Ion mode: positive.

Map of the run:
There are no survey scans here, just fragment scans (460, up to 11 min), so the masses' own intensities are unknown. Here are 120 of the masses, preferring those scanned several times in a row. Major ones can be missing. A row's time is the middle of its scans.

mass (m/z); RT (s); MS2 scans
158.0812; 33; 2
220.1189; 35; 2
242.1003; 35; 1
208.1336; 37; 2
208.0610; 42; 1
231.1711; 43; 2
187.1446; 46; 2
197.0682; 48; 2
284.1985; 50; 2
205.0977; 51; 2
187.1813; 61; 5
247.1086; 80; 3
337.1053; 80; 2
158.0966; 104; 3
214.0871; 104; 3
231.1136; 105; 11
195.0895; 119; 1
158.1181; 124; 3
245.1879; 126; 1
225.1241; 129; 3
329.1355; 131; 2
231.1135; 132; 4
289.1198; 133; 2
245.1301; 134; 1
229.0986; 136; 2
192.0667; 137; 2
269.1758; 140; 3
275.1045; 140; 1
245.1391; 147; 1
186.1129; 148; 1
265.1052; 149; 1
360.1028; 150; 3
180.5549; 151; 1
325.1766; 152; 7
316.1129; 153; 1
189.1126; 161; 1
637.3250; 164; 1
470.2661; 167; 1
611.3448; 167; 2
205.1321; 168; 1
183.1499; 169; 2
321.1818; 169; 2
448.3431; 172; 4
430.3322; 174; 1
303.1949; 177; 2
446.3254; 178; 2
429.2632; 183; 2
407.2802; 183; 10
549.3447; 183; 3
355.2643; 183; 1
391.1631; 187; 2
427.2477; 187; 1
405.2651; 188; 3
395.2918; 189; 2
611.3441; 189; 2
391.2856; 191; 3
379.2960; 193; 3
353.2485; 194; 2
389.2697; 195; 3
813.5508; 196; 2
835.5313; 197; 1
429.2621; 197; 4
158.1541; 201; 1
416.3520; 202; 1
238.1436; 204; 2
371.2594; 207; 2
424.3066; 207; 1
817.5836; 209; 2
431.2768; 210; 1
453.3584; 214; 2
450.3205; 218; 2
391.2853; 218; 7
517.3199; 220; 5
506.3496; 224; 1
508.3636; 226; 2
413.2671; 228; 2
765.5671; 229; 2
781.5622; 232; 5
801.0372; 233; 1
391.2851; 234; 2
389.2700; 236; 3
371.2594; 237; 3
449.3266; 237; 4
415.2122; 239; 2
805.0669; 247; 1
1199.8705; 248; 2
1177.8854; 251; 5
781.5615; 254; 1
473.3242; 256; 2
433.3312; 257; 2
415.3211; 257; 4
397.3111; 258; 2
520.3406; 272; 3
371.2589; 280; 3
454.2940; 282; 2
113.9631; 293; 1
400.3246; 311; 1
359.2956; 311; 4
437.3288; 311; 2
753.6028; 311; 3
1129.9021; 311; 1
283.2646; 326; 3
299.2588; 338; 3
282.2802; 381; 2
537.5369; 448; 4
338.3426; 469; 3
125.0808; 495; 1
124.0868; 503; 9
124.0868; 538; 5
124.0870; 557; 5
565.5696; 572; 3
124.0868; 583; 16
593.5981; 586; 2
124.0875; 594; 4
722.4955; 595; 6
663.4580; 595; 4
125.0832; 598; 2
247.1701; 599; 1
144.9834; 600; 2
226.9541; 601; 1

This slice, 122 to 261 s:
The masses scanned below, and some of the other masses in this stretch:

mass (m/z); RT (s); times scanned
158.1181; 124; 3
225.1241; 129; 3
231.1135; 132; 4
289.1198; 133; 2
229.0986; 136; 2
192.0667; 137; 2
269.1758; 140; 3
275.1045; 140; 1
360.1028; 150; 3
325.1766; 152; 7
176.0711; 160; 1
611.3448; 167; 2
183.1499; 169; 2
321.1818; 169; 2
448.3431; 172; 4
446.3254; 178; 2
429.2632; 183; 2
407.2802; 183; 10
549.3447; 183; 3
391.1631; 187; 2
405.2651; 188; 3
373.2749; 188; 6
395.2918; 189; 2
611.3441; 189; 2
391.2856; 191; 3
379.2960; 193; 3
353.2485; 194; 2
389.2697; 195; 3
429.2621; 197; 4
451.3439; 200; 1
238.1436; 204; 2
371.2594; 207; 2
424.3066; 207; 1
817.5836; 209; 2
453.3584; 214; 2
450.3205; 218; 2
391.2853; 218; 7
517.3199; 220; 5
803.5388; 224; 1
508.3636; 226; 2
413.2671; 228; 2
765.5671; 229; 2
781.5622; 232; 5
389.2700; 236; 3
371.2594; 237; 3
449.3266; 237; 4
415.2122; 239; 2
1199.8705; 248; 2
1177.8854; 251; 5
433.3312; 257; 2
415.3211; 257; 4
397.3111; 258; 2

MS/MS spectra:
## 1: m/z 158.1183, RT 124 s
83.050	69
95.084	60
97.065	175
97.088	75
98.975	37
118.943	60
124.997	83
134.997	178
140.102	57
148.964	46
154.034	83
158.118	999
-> Tentative composition C8H16NO2+.

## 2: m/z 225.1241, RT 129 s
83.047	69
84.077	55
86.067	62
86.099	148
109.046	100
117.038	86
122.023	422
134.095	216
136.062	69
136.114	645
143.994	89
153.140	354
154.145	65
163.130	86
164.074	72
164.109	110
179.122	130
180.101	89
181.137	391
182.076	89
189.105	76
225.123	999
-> Ion C11H17N2O3+, likely [M+H]+ of C11H16N2O3; structure open.

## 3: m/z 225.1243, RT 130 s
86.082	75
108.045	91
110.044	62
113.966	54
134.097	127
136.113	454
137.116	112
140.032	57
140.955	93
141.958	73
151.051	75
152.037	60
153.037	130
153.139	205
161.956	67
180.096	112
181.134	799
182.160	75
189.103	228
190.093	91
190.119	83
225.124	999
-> Tentative composition C11H17N2O3+.
Peak assignments: 108.045 C6H6NO+ (C5H11NO2 lost) | 134.097 C9H12N+ (C2H5NO3 lost) | 151.051 C7H7N2O2+ (C4H10O lost) | 153.139 C9H17N2+ (C2O3 lost) | 181.134 C10H17N2O+ (CO2 lost) | 189.103 C11H13N2O+ (2 H2O lost) | 225.124 C11H17N2O3+ (precursor)

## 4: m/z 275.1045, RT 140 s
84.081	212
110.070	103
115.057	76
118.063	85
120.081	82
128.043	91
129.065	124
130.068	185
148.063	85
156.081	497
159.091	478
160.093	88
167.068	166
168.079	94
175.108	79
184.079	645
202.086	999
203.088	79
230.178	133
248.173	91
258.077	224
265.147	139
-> Tentative composition C14H15N2O4+. This scan alone may not settle the call.
Peak assignments: 84.081 C5H10N+ (C9H5NO4 lost) | 120.081 C8H10N+ (C6H5NO4 lost) | 129.065 C5H9N2O2+ (C9H6O2 lost) | 156.081 C11H10N+ (C3H5NO4 lost) | 159.091 C10H11N2+ (C4H4O4 lost) | 202.086 C12H12NO2+ (C2H3NO2 lost) | 258.077 C14H12NO4+ (NH3 lost)
Possible structures for C14H14N2O4 [M+H]+ (probability): CC1(C(=O)O)NC(C(=O)O)Cc2c1[nH]c1ccccc21: 0.06 | O=C(O)OC(=O)C1CNCCc2c1[nH]c1ccccc21: 0.04 | not listed: 0.90

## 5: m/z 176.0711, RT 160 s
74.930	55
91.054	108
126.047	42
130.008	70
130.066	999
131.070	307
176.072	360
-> [M+H]+ of C10H9NO2, probably Indole-3-acetic acid, O=C(O)Cc1c[nH]c2ccccc12.
Peak assignments: 91.054 C7H7+ (C3H3NO2 lost) | 130.066 C9H8N+ indolylmethyl (quinolinium) | 176.072 C10H10NO2+ (precursor)
Possible structures for C10H9NO2 [M+H]+ (probability): Indole-3-acetic acid, O=C(O)Cc1c[nH]c2ccccc12: 0.81 | not listed: 0.19

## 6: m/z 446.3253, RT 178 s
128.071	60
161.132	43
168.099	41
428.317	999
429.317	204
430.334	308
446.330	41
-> Tentative composition C27H44NO4+. This scan alone may not settle the call.
Peak assignments: 128.071 C6H10NO2+ | 161.132 C12H17+ | 428.317 C27H42NO3+ (H2O lost) | 446.330 C27H44NO4+ (precursor)

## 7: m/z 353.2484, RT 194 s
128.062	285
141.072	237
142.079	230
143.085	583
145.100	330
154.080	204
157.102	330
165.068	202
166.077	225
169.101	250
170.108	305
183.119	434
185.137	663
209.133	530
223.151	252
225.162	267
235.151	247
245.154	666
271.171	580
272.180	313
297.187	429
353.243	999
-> Neutral losses: C4H8 to 297.187. Low-mass fragments fit 169.101 C13H13+, 143.085 C11H11+. No formula scored well. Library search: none.

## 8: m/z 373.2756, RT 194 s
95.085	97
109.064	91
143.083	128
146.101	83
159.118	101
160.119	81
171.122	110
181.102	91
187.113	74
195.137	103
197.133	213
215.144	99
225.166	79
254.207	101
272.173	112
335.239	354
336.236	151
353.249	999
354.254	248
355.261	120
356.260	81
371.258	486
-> Tentative composition C24H37O3+.

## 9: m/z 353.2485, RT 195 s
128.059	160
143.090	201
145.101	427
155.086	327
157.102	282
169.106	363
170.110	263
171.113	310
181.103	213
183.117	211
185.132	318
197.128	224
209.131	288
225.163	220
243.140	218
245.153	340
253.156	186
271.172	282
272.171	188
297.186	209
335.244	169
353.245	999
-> Tentative composition C24H33O2+.

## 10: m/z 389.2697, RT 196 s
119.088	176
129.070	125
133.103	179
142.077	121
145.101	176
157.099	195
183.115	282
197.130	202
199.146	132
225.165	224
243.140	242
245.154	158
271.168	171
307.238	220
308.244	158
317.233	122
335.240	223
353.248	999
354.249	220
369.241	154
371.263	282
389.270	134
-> Composition C24H37O4+; not identified further.

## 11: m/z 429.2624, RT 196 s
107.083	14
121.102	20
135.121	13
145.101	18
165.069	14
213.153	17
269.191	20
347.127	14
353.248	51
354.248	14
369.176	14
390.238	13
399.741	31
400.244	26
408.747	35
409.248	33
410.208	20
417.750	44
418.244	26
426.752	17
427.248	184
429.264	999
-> Tentative composition C24H38NaO5+. This ion alone may not settle the call.

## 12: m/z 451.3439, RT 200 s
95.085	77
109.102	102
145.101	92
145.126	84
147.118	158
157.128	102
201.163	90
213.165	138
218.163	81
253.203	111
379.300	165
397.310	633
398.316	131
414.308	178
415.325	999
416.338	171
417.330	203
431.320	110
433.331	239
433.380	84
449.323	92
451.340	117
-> Composition C27H47O5+; not identified further.

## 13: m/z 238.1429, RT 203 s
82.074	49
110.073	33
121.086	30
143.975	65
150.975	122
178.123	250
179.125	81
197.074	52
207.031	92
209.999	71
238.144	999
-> Composition C13H20NO3+; not identified further. This scan alone may not settle the call.

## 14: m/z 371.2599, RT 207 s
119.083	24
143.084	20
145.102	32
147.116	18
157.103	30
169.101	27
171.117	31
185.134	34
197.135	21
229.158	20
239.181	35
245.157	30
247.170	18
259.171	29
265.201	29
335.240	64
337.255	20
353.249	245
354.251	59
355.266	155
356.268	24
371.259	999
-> Tentative composition C24H35O3+. Possibly formed in the source.

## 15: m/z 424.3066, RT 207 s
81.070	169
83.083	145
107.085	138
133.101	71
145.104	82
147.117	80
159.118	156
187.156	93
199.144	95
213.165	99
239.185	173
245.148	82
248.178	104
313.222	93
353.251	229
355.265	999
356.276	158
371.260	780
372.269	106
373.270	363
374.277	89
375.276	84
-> Low-mass fragments fit 159.118 C12H15+, 147.117 C11H15+, 133.101 C10H13+, 107.085 C8H11+, 81.070 C6H9+. No formula scored well. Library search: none.

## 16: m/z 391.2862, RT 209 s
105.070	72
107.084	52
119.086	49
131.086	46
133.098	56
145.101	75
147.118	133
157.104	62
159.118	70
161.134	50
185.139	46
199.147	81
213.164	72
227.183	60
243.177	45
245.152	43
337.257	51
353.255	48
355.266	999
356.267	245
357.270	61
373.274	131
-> Composition C24H39O4+; not identified further. This scan alone may not settle the call.

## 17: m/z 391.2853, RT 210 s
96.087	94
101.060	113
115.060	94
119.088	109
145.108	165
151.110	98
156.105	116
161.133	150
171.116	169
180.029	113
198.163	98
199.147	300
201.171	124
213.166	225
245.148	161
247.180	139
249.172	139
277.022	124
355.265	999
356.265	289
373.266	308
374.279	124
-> Ion C24H39O4+, likely [M+H]+ of C24H38O4; structure open.

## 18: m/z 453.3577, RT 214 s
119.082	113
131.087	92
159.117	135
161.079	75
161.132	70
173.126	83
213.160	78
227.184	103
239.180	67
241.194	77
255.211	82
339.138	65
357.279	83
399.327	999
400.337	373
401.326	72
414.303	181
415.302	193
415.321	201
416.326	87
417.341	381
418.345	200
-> Composition C27H49O5+; not identified further.

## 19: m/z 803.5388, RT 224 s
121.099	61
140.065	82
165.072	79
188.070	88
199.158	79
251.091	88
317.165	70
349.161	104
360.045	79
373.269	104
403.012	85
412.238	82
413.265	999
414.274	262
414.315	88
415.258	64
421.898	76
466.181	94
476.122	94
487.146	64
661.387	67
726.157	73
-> Composition C48H76NaO8+; not identified further. This scan alone may not settle the call.
Peak assignments: 251.091 C13H15O5+ | 349.161 C17H26NaO6+ | 373.269 C22H38NaO3+ | 415.258 C27H36NaO2+

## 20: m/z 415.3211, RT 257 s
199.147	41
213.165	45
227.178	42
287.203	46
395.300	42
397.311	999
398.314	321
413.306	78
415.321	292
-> Likely trihydroxycholestanoic acid, CC(CCCC(C)C1CCC2C3C(O)CC4CC(O)CCC4(C)C3CC(O)C12C)C(=O)O or a close isomer (C27H46O5, [M+H-2H2O]+).
Peak assignments: 199.147 C15H19+ | 213.165 C16H21+ | 227.178 C17H23+ (C10H20O3 lost) | 397.311 C27H41O2+ (H2O lost) | 415.321 C27H43O3+ (precursor)
Possible structures for C27H46O5 [M+H-2H2O]+ (probability): trihydroxycholestanoic acid, CC(CCCC(C)C1CCC2C3C(O)CC4CC(O)CCC4(C)C3CC(O)C12C)C(=O)O: 0.22 | CC(CCCC(C)C1CC(O)C2C3C(O)CC4CC(O)CCC4(C)C3CCC12C)C(=O)O: 0.04 | CCC1C(O)C2C(CC(O)C3(C)C(C(C)CC(C)C(=O)O)CCC23)C2(C)CCC(O)CC12: 0.03 | not listed: 0.71

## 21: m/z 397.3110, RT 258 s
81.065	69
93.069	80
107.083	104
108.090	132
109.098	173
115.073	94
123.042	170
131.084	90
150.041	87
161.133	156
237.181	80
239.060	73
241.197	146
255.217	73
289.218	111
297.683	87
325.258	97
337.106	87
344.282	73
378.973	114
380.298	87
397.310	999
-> Tentative composition C27H41O2+.

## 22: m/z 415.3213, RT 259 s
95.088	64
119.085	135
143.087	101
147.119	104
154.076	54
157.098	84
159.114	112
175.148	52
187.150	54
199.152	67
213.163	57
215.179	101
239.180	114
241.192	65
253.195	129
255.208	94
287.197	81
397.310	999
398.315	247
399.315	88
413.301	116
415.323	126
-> Ion C27H43O3+, likely [M+H]+ of C27H42O3; structure open. This scan alone may not settle the call.
Peak assignments: 119.085 C9H11+ | 175.148 C13H19+ | 213.163 C16H21+ | 215.179 C16H23+ | 239.180 C18H23+ (C9H20O3 lost) | 253.195 C19H25+ (C8H18O3 lost) | 397.310 C27H41O2+ (H2O lost) | 415.323 C27H43O3+ (precursor)

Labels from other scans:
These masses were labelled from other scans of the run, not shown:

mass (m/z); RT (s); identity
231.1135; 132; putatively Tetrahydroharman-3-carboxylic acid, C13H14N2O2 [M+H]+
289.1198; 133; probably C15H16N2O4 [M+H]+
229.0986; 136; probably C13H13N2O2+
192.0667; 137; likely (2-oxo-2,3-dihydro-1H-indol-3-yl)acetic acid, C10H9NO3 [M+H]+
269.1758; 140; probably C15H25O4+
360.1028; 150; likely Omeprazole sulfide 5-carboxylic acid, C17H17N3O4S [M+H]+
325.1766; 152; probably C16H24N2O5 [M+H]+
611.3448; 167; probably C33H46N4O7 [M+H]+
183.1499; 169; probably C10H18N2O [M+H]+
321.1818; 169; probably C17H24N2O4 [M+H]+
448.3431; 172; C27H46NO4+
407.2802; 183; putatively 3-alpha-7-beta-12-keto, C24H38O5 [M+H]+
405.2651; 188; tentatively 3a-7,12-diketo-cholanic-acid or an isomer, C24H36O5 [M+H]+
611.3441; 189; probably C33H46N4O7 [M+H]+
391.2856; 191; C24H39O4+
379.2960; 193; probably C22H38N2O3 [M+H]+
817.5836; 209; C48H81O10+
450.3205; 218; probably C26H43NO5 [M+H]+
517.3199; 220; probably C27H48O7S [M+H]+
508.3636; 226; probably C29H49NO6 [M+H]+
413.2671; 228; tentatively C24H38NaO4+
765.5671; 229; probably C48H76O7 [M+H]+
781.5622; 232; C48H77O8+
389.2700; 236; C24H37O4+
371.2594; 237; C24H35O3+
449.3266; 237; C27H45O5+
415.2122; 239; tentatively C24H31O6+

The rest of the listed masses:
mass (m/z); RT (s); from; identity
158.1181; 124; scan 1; tentatively C8H16NO2+
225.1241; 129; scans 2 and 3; probably C11H16N2O3 [M+H]+
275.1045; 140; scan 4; tentatively C14H15N2O4+
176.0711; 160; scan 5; likely Indole-3-acetic acid, C10H9NO2 [M+H]+
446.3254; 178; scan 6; tentatively C27H44NO4+
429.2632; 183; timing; probably [M+Na]+ of the molecule that gives 407.2802 (putatively 3-alpha-7-beta-12-keto)
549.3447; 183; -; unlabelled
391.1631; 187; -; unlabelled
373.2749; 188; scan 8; tentatively C24H37O3+
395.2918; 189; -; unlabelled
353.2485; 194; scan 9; tentatively C24H33O2+
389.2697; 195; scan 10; probably C24H37O4+
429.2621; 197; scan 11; tentatively C24H38NaO5+
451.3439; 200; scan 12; probably C27H47O5+
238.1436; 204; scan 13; probably C13H20NO3+
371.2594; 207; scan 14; tentatively C24H35O3+
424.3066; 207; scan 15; unlabelled
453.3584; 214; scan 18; probably C27H49O5+
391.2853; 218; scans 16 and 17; probably C24H38O4 [M+H]+
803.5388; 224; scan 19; probably C48H76NaO8+
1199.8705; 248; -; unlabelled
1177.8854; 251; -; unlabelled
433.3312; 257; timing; probably [M+H-H2O]+ of the molecule that gives 415.3211 (likely trihydroxycholestanoic acid or an isomer)
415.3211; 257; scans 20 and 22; likely trihydroxycholestanoic acid or an isomer, C27H46O5 [M+H-2H2O]+
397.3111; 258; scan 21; tentatively C27H41O2+

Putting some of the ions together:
- At 183 s, 2 masses probably come from one molecule, putatively 3-alpha-7-beta-12-keto (C24H38O5): 407.2802 [M+H]+ and 429.2632 [M+Na]+.
- At 257 s, 2 masses probably come from one molecule, likely trihydroxycholestanoic acid or an isomer (C27H46O5): 415.3211 [M+H-2H2O]+ and 433.3312 [M+H-H2O]+.